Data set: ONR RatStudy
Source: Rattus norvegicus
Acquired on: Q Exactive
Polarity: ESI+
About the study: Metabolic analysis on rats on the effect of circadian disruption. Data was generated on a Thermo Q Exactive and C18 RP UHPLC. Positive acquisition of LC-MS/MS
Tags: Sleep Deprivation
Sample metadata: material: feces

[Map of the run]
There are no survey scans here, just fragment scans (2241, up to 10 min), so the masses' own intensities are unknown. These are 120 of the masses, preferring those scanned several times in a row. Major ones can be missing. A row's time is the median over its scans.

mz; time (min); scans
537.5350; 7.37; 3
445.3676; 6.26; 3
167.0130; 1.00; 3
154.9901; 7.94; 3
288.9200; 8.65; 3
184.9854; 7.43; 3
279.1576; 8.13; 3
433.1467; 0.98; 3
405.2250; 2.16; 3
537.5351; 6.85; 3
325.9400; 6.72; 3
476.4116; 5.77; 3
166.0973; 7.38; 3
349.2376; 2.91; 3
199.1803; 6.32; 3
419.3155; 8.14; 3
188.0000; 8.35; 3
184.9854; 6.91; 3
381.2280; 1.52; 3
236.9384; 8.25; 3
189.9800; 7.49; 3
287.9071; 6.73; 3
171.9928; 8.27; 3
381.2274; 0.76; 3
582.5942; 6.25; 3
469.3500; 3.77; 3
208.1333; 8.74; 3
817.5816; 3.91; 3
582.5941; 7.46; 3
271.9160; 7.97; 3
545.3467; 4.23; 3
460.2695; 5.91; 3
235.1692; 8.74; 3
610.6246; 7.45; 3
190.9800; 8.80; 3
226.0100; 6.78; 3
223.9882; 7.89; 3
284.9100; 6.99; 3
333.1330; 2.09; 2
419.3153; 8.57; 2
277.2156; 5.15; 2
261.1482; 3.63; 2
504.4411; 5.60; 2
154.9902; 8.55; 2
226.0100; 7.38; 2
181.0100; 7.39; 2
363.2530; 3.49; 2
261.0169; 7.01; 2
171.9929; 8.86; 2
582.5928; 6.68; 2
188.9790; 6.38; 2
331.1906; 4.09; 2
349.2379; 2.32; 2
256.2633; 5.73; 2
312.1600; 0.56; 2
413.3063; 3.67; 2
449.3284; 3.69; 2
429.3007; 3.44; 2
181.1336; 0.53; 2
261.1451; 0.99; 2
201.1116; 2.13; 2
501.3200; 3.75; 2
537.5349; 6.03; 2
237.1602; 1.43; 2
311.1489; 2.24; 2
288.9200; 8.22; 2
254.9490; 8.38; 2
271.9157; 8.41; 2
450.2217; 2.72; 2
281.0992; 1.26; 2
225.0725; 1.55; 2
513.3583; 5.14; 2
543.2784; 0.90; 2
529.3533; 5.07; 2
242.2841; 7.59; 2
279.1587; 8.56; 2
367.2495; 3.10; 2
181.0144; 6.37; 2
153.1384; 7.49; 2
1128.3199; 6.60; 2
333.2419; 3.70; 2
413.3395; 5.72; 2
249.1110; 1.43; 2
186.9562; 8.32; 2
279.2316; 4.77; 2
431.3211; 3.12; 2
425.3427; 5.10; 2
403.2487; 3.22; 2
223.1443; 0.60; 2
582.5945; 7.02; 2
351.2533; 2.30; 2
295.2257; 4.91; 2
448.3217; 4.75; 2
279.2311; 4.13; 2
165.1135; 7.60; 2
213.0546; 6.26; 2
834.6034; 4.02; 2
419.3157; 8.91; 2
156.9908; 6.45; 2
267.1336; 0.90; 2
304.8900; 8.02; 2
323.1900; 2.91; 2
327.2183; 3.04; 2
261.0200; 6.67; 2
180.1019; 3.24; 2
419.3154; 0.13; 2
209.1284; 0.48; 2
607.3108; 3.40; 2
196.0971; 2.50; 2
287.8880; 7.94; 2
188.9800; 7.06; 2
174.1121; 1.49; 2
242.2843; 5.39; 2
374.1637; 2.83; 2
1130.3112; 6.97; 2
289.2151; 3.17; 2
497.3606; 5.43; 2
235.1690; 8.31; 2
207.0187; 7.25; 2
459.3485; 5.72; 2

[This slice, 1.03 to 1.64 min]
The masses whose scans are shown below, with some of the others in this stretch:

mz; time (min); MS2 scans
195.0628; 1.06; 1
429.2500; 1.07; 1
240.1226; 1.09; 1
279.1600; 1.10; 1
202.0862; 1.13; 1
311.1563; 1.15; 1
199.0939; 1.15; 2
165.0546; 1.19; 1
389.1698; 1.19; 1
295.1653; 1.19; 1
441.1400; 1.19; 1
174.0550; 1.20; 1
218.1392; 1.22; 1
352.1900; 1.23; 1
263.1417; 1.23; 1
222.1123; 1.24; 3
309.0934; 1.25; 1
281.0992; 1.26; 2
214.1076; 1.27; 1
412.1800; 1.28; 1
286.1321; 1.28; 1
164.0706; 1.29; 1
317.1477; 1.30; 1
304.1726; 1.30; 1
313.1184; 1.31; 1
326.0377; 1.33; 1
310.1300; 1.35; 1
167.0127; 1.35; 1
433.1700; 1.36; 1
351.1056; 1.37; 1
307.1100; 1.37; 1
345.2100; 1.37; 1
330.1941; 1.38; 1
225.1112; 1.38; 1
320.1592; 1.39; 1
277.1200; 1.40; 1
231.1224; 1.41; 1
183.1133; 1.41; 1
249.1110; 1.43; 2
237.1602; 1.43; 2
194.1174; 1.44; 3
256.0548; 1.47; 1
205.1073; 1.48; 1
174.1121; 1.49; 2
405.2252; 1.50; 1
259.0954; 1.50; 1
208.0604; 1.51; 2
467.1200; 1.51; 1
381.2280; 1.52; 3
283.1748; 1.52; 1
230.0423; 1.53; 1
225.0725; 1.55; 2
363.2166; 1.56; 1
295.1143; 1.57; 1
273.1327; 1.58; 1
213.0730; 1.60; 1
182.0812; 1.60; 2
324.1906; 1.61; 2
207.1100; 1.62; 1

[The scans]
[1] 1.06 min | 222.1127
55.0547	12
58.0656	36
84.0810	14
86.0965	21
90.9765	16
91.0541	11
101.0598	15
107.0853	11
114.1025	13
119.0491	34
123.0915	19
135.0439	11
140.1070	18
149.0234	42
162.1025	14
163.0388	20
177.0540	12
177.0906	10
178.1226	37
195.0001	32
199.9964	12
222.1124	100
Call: The ion is C12H16NO3+.
Annotated peaks: 222.1124 C12H16NO3+ (precursor); 178.1226 C11H16NO+ loss of CO2; 177.0906 C11H13O2+ loss of CH3NO; 177.0540 C10H9O3+ loss of C2H7N; 163.0388 C9H7O3+ loss of C3H9N; 149.0234 C8H5O3+ loss of C4H11N; 140.1070 C8H14NO+ loss of C4H2O2; 135.0439 C8H7O2+ loss of C4H9NO; 119.0491 C8H7O+ loss of C4H9NO2; 107.0853 C8H11+ loss of C4H5NO3; 101.0598 C5H9O2+ loss of C7H7NO; 91.0541 C7H7+ loss of C5H9NO3; 86.0965 C5H12N+ loss of C7H4O3; 84.0810 C5H10N+ loss of C7H6O3; 58.0656 C3H8N+ loss of C9H8O3; 55.0547 C4H7+ loss of C8H9NO3
Ranked candidates for C12H12O3 [M+NH4]+: 0.15 2,2-Dimethyl-2H-chromene-6-carboxylic acid, CC1(C)C=Cc2cc(C(=O)O)ccc2O1; 0.85 not listed

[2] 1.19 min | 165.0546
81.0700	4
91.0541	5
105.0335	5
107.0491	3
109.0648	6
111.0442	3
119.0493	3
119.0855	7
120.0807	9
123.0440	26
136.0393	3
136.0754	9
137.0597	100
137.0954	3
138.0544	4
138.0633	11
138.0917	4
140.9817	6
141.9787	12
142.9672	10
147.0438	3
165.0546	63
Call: The ion is C9H9O3+.
Annotated peaks: 165.0546 C9H9O3+ (precursor); 137.0597 C8H9O2+ loss of CO; 123.0440 C7H7O2+ loss of C2H2O; 109.0648 C7H9O+ loss of C2O2; 105.0335 C7H5O+ loss of C2H4O2; 91.0541 C7H7+ loss of C2H2O3

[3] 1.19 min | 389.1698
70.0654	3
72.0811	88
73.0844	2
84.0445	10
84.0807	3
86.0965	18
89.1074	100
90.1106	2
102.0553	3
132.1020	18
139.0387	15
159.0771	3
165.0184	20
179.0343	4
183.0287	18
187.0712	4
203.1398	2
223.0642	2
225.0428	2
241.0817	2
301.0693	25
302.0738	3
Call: Ion C20H25N2O6+, likely [M+H]+ of C20H24N2O6; structure open.
Annotated peaks: 301.0693 C16H13O6+ loss of C4H12N2; 183.0287 C8H7O5+; 165.0184 C8H5O4+; 139.0387 C7H7O3+; 132.1020 C6H14NO2+; 89.1074 C4H13N2+; 86.0965 C5H12N+; 84.0445 C4H6NO+; 72.0811 C4H10N+

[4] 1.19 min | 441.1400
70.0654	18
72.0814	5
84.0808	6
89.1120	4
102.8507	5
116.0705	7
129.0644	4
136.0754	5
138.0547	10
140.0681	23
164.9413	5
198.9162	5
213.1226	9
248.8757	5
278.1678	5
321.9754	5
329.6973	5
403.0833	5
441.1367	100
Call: Ranked ion formulas (unconfirmed): C17H27N2NaO8P+, score 0.14. Fragments with one fitting formula: 116.0705 C5H10NO2+, 84.0808 C5H10N+, 72.0814 C4H10N+, 70.0654 C4H8N+.

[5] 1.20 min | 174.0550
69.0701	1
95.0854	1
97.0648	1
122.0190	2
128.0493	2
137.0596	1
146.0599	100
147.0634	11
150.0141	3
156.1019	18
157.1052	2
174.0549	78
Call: Ion C10H8NO2+, likely [M+H]+ of C10H7NO2; structure open.
Annotated peaks: 174.0549 C10H8NO2+ (precursor); 146.0599 C9H8NO+ loss of CO
Ranked candidates for C10H7NO2 [M+H]+: 0.49 2-quinolinecarboxylic acid, O=C(O)c1ccc2ccccc2n1; 0.51 not listed

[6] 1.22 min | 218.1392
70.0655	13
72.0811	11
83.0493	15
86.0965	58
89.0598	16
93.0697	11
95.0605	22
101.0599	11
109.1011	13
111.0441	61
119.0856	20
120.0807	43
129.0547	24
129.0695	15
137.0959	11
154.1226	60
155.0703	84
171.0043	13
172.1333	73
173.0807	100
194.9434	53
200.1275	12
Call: The ion is C10H20NO4+.
Annotated peaks: 200.1275 C10H18NO3+ loss of H2O; 173.0807 C8H13O4+ loss of C2H7N; 172.1333 C9H18NO2+ loss of CH2O2; 155.0703 C8H11O3+; 154.1226 C9H16NO+ loss of CH2O2 + H2O; 137.0959 C9H13O+; 129.0695 C10H9+; 129.0547 C6H9O3+ loss of C4H11NO; 120.0807 C8H10N+; 119.0856 C9H11+; 111.0441 C6H7O2+; 109.1011 C8H13+ loss of C2H7NO4; 101.0599 C5H9O2+ loss of C5H11NO2; 93.0697 C7H9+; 89.0598 C4H9O2+ loss of C6H11NO2; 86.0965 C5H12N+ loss of C5H8O4; 83.0493 C5H7O+ loss of C5H13NO3; 72.0811 C4H10N+ loss of C6H10O4; 70.0655 C4H8N+ loss of C6H12O4

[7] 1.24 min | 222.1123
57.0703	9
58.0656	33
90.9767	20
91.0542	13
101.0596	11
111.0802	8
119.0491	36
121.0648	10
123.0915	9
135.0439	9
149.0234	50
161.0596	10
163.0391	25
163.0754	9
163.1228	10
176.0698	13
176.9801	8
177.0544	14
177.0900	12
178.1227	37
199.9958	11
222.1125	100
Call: The ion is C12H16NO3+.
Annotated peaks: 222.1125 C12H16NO3+ (precursor); 178.1227 C11H16NO+ loss of CO2; 177.0900 C11H13O2+ loss of CH3NO; 177.0544 C10H9O3+ loss of C2H7N; 176.0698 C10H10NO2+ loss of C2H6O; 163.0754 C10H11O2+ loss of C2H5NO; 163.0391 C9H7O3+ loss of C3H9N; 161.0596 C10H9O2+ loss of C2H7NO; 149.0234 C8H5O3+ loss of C4H11N; 135.0439 C8H7O2+ loss of C4H9NO; 121.0648 C8H9O+ loss of C4H7NO2; 119.0491 C8H7O+ loss of C4H9NO2; 111.0802 C7H11O+ loss of C5H5NO2; 101.0596 C5H9O2+ loss of C7H7NO; 91.0542 C7H7+ loss of C5H9NO3; 58.0656 C3H8N+ loss of C9H8O3; 57.0703 C4H9+ loss of C8H7NO3

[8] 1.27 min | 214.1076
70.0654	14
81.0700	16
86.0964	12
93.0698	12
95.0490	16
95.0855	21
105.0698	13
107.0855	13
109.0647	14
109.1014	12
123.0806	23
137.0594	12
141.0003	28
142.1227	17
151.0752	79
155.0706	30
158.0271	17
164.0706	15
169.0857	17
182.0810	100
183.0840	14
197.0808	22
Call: The ion is C10H16NO4+.
Annotated peaks: 197.0808 C10H13O4+ loss of NH3; 182.0810 C9H12NO3+ loss of CH4O; 169.0857 C9H13O3+ loss of CH3NO; 164.0706 C9H10NO2+; 155.0706 C8H11O3+ loss of C2H5NO; 151.0752 C9H11O2+ loss of CH5NO2; 142.1227 C8H16NO+ loss of C2O3; 137.0594 C8H9O2+ loss of C2H7NO2; 123.0806 C8H11O+ loss of C2H5NO3; 109.1014 C8H13+ loss of C2H3NO4; 109.0647 C7H9O+ loss of C3H7NO3; 107.0855 C8H11+ loss of C2H5NO4; 105.0698 C8H9+ loss of C2H7NO4; 95.0855 C7H11+ loss of C3H5NO4; 95.0490 C6H7O+ loss of C4H9NO3; 93.0698 C7H9+ loss of C3H7NO4; 86.0964 C5H12N+ loss of C5H4O4; 81.0700 C6H9+ loss of C4H7NO4; 70.0654 C4H8N+ loss of C6H8O4

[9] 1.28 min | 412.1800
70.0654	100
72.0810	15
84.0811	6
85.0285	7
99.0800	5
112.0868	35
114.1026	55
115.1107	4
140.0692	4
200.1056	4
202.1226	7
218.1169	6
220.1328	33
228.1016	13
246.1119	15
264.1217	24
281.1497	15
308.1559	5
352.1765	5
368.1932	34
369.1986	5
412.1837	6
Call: Fragments with one fitting formula: 85.0285 C4H5O2+, 84.0811 C5H10N+, 72.0810 C4H10N+, 70.0654 C4H8N+.

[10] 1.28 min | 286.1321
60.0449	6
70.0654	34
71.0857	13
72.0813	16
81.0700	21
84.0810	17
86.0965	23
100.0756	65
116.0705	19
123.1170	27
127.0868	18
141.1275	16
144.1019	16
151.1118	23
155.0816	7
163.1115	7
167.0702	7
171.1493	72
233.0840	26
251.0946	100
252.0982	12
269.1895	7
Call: Mass differences fit H2O + NH3 to 251.0946. Fragments with one fitting formula: 127.0868 C6H11N2O+, 123.1170 C9H15+, 116.0705 C5H10NO2+, 86.0965 C5H12N+, 84.0810 C5H10N+, 81.0700 C6H9+, 72.0813 C4H10N+, 71.0857 C5H11+, 70.0654 C4H8N+, 60.0449 C2H6NO+.

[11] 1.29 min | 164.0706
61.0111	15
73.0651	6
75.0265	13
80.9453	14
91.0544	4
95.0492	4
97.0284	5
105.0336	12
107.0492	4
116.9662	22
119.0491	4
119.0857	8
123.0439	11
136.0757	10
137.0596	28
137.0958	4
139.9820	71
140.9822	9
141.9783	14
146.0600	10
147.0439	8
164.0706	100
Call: Ion formula probably C9H10NO2+. This scan alone may not settle the call.

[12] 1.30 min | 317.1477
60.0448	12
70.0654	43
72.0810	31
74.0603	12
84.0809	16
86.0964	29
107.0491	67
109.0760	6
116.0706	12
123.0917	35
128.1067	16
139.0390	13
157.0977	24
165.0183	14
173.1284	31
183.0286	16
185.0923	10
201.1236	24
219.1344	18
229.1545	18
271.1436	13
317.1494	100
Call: Tentatively H-Leu-Tyr-OH, CC(C)CC(N)C(=O)NC(Cc1ccc(O)cc1)C(=O)O or a related isomer (C15H22N2O4, [M+Na]+). Another ion of the same compound would help confirm this.
Annotated peaks: 317.1494 C15H22N2NaO4+ (precursor); 229.1545 C11H21N2O3+ loss of C4HNaO; 201.1236 C9H17N2O3+ loss of C6H5NaO; 185.0923 C8H13N2O3+ loss of C7H9NaO; 173.1284 C8H17N2O2+ loss of C7H5NaO2; 165.0183 C8H5O4+ loss of C7H17N2Na; 157.0977 C7H13N2O2+ loss of C8H9NaO2; 139.0390 C7H7O3+ loss of C8H15N2NaO; 128.1067 C7H14NO+ loss of C8H8NNaO3; 123.0917 C7H11N2+ loss of C8H11NaO4; 116.0706 C5H10NO2+; 109.0760 C6H9N2+; 107.0491 C7H7O+; 86.0964 C5H12N+; 84.0809 C5H10N+; 74.0603 C3H8NO+; 72.0810 C4H10N+; 70.0654 C4H8N+; 60.0448 C2H6NO+

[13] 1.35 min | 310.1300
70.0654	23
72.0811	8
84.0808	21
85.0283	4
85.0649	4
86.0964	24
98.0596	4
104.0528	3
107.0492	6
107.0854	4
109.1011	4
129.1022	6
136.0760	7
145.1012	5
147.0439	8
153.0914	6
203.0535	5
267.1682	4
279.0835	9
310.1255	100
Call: Fragments with one fitting formula: 145.1012 C11H13+, 136.0760 C8H10NO+, 109.1011 C8H13+, 107.0854 C8H11+, 86.0964 C5H12N+, 85.0283 C4H5O2+, 84.0808 C5H10N+, 72.0811 C4H10N+, 70.0654 C4H8N+.

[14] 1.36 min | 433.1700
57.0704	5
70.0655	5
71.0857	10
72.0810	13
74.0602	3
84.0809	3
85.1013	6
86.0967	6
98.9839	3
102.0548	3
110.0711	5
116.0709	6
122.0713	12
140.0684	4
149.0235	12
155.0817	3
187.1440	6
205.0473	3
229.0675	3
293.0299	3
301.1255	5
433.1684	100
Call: Fragments with one fitting formula: 116.0709 C5H10NO2+, 102.0548 C4H8NO2+, 86.0967 C5H12N+, 85.1013 C6H13+, 84.0809 C5H10N+, 74.0602 C3H8NO+, 72.0810 C4H10N+, 71.0857 C5H11+, 70.0655 C4H8N+, 57.0704 C4H9+.

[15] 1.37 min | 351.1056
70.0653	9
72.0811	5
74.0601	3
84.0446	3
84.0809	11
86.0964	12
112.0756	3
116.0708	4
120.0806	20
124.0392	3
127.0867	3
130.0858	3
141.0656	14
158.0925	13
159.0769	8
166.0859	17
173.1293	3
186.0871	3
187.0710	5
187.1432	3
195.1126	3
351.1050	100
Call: Ranked ion formulas (unconfirmed): C11H20N4O7P+, score 0.16. Fragments with one fitting formula: 141.0656 C6H9N2O2+, 120.0806 C8H10N+, 116.0708 C5H10NO2+, 86.0964 C5H12N+, 84.0809 C5H10N+, 84.0446 C4H6NO+, 74.0601 C3H8NO+, 72.0811 C4H10N+, 70.0653 C4H8N+.

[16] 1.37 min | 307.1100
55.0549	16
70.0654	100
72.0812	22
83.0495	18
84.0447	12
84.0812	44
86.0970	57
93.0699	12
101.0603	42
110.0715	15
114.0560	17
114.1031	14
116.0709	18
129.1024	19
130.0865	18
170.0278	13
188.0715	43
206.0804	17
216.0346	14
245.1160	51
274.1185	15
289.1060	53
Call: Fragments with one fitting formula: 130.0865 C6H12NO2+, 116.0709 C5H10NO2+, 101.0603 C5H9O2+, 93.0699 C7H9+, 86.0970 C5H12N+, 84.0812 C5H10N+, 84.0447 C4H6NO+, 83.0495 C5H7O+, 72.0812 C4H10N+, 70.0654 C4H8N+, 55.0549 C4H7+.

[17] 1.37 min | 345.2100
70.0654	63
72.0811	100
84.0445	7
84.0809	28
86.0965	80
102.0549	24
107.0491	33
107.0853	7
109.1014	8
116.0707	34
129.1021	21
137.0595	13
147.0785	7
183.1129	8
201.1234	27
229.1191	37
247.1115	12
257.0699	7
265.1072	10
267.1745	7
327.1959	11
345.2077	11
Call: Fragments with one fitting formula: 116.0707 C5H10NO2+, 109.1014 C8H13+, 107.0853 C8H11+, 102.0549 C4H8NO2+, 86.0965 C5H12N+, 84.0809 C5H10N+, 84.0445 C4H6NO+, 72.0811 C4H10N+, 70.0654 C4H8N+.

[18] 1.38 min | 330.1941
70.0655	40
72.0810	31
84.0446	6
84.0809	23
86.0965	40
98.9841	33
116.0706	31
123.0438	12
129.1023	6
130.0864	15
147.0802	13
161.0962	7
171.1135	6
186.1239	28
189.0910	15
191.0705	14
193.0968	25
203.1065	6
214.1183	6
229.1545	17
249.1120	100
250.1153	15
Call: Fragments with one fitting formula: 116.0706 C5H10NO2+, 86.0965 C5H12N+, 84.0809 C5H10N+, 84.0446 C4H6NO+, 72.0810 C4H10N+, 70.0655 C4H8N+.

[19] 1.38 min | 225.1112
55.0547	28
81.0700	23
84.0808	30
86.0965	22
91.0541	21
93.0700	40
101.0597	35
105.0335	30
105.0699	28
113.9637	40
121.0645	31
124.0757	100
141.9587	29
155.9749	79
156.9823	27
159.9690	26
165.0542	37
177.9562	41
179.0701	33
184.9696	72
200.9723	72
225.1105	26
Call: Mass differences fit C2H6O to 179.0701, C5H8O4 to 93.0700. Fragments with one fitting formula: 105.0699 C8H9+, 93.0700 C7H9+, 91.0541 C7H7+, 86.0965 C5H12N+, 84.0808 C5H10N+, 81.0700 C6H9+, 55.0547 C4H7+.

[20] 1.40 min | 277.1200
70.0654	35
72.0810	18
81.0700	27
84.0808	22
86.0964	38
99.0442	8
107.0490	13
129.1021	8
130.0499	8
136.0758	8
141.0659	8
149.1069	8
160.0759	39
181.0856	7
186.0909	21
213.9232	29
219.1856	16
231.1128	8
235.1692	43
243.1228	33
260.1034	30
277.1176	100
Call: Ion formula probably C14H17N2O4+. This scan alone may not settle the call.
Annotated peaks: 277.1176 C14H17N2O4+ (precursor); 231.1128 C13H15N2O2+ loss of CH2O2; 186.0909 C12H12NO+ loss of C2H5NO3; 181.0856 C10H13O3+ loss of C4H4N2O; 160.0759 C10H10NO+ loss of C4H7NO3; 149.1069 C9H13N2+ loss of C5H4O4; 141.0659 C6H9N2O2+ loss of C8H8O2; 136.0758 C8H10NO+ loss of C6H7NO3; 130.0499 C5H8NO3+ loss of C9H9NO; 129.1021 C6H13N2O+ loss of C8H4O3; 107.0490 C7H7O+ loss of C7H10N2O3; 99.0442 C5H7O2+ loss of C9H10N2O2; 86.0964 C5H12N+ loss of C9H5NO4; 84.0808 C5H10N+ loss of C9H7NO4; 81.0700 C6H9+ loss of C8H8N2O4; 72.0810 C4H10N+; 70.0654 C4H8N+

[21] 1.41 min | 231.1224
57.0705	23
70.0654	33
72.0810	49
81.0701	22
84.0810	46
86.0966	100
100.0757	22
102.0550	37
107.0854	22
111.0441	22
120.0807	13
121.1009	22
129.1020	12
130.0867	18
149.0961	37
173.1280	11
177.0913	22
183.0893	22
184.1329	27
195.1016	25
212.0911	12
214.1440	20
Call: Mass differences fit 2 H2O to 195.1016, 3 H2O to 177.0913. Fragments with one fitting formula: 120.0807 C8H10N+, 107.0854 C8H11+, 86.0966 C5H12N+, 84.0810 C5H10N+, 81.0701 C6H9+, 72.0810 C4H10N+, 70.0654 C4H8N+, 57.0705 C4H9+.

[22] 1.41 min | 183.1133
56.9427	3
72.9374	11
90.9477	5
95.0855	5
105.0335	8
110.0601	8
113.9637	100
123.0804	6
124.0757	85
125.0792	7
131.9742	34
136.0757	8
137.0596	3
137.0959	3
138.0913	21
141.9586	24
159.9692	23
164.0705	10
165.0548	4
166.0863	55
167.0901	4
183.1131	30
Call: Ion formula probably C9H15N2O2+. This spectrum alone may not be enough to confirm it. Some main peaks are unassigned, so the spectrum may be mixed.

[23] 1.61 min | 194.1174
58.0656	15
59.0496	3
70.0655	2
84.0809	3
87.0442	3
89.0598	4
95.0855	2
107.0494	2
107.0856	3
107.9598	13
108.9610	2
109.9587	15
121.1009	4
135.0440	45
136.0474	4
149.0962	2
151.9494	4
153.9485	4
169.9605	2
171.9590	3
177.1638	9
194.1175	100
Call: Ion C11H16NO2+, likely [M+H]+ of C11H15NO2; structure open.
Annotated peaks: 194.1175 C11H16NO2+ (precursor); 149.0962 C10H13O+ loss of CH3NO; 135.0440 C8H7O2+ loss of C3H9N; 107.0856 C8H11+ loss of C3H5NO2; 107.0494 C7H7O+ loss of C4H9NO; 95.0855 C7H11+ loss of C4H5NO2; 87.0442 C4H7O2+ loss of C7H9N; 84.0809 C5H10N+ loss of C6H6O2; 70.0655 C4H8N+ loss of C7H8O2; 59.0496 C3H7O+ loss of C8H9NO; 58.0656 C3H8N+ loss of C8H8O2

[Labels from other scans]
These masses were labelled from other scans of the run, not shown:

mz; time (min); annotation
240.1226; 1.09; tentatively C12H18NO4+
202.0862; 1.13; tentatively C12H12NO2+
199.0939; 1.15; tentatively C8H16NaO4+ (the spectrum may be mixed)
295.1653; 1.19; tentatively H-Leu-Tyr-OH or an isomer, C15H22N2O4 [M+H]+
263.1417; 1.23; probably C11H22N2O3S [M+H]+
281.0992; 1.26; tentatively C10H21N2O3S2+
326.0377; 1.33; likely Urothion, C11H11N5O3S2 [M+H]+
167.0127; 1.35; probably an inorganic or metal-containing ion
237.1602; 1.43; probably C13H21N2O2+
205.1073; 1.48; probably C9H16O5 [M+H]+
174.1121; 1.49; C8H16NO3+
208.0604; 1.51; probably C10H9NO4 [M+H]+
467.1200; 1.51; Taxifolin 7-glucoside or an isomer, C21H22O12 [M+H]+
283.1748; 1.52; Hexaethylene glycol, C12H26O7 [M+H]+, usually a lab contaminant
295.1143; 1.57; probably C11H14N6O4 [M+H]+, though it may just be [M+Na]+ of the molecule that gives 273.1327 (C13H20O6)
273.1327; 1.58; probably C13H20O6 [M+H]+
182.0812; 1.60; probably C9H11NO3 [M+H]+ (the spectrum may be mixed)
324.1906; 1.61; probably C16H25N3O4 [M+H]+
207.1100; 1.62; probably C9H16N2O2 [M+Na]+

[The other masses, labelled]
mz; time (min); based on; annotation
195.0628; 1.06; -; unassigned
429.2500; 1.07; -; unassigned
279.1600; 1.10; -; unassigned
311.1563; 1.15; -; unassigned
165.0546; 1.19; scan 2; C9H9O3+
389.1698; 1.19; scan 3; probably C20H24N2O6 [M+H]+
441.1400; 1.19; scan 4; unassigned
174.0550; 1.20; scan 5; probably C10H7NO2 [M+H]+
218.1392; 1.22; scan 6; C10H20NO4+
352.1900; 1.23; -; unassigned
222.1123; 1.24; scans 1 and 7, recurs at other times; C12H16NO3+ (perhaps background, or a peak's tail)
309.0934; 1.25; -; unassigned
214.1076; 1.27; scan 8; C10H16NO4+
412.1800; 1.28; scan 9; unassigned
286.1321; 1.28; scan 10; unassigned
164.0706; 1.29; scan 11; tentatively C9H10NO2+
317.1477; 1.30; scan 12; tentatively H-Leu-Tyr-OH or an isomer, C15H22N2O4 [M+Na]+
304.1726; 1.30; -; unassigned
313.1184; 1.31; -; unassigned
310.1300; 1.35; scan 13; unassigned
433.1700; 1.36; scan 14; unassigned
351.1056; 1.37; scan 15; unassigned
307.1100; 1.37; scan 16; unassigned
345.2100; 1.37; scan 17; unassigned
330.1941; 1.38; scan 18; unassigned
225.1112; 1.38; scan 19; unassigned
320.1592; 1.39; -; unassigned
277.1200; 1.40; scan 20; tentatively C14H17N2O4+
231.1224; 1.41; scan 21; unassigned
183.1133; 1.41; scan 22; tentatively C9H15N2O2+ (the spectrum may be mixed)
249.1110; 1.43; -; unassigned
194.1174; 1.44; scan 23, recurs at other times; probably C11H15NO2 [M+H]+ (perhaps background, or a peak's tail)
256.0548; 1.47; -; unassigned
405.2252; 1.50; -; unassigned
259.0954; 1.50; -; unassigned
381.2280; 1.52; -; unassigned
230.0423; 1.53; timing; probably [M+Na]+ of the molecule that gives 208.0604 (C10H9NO4)
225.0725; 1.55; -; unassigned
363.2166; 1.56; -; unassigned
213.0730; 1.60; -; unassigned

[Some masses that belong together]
- At 1.51 min, 2 masses probably come from one molecule, C10H9NO4: 208.0604 [M+H]+ and 230.0423 [M+Na]+.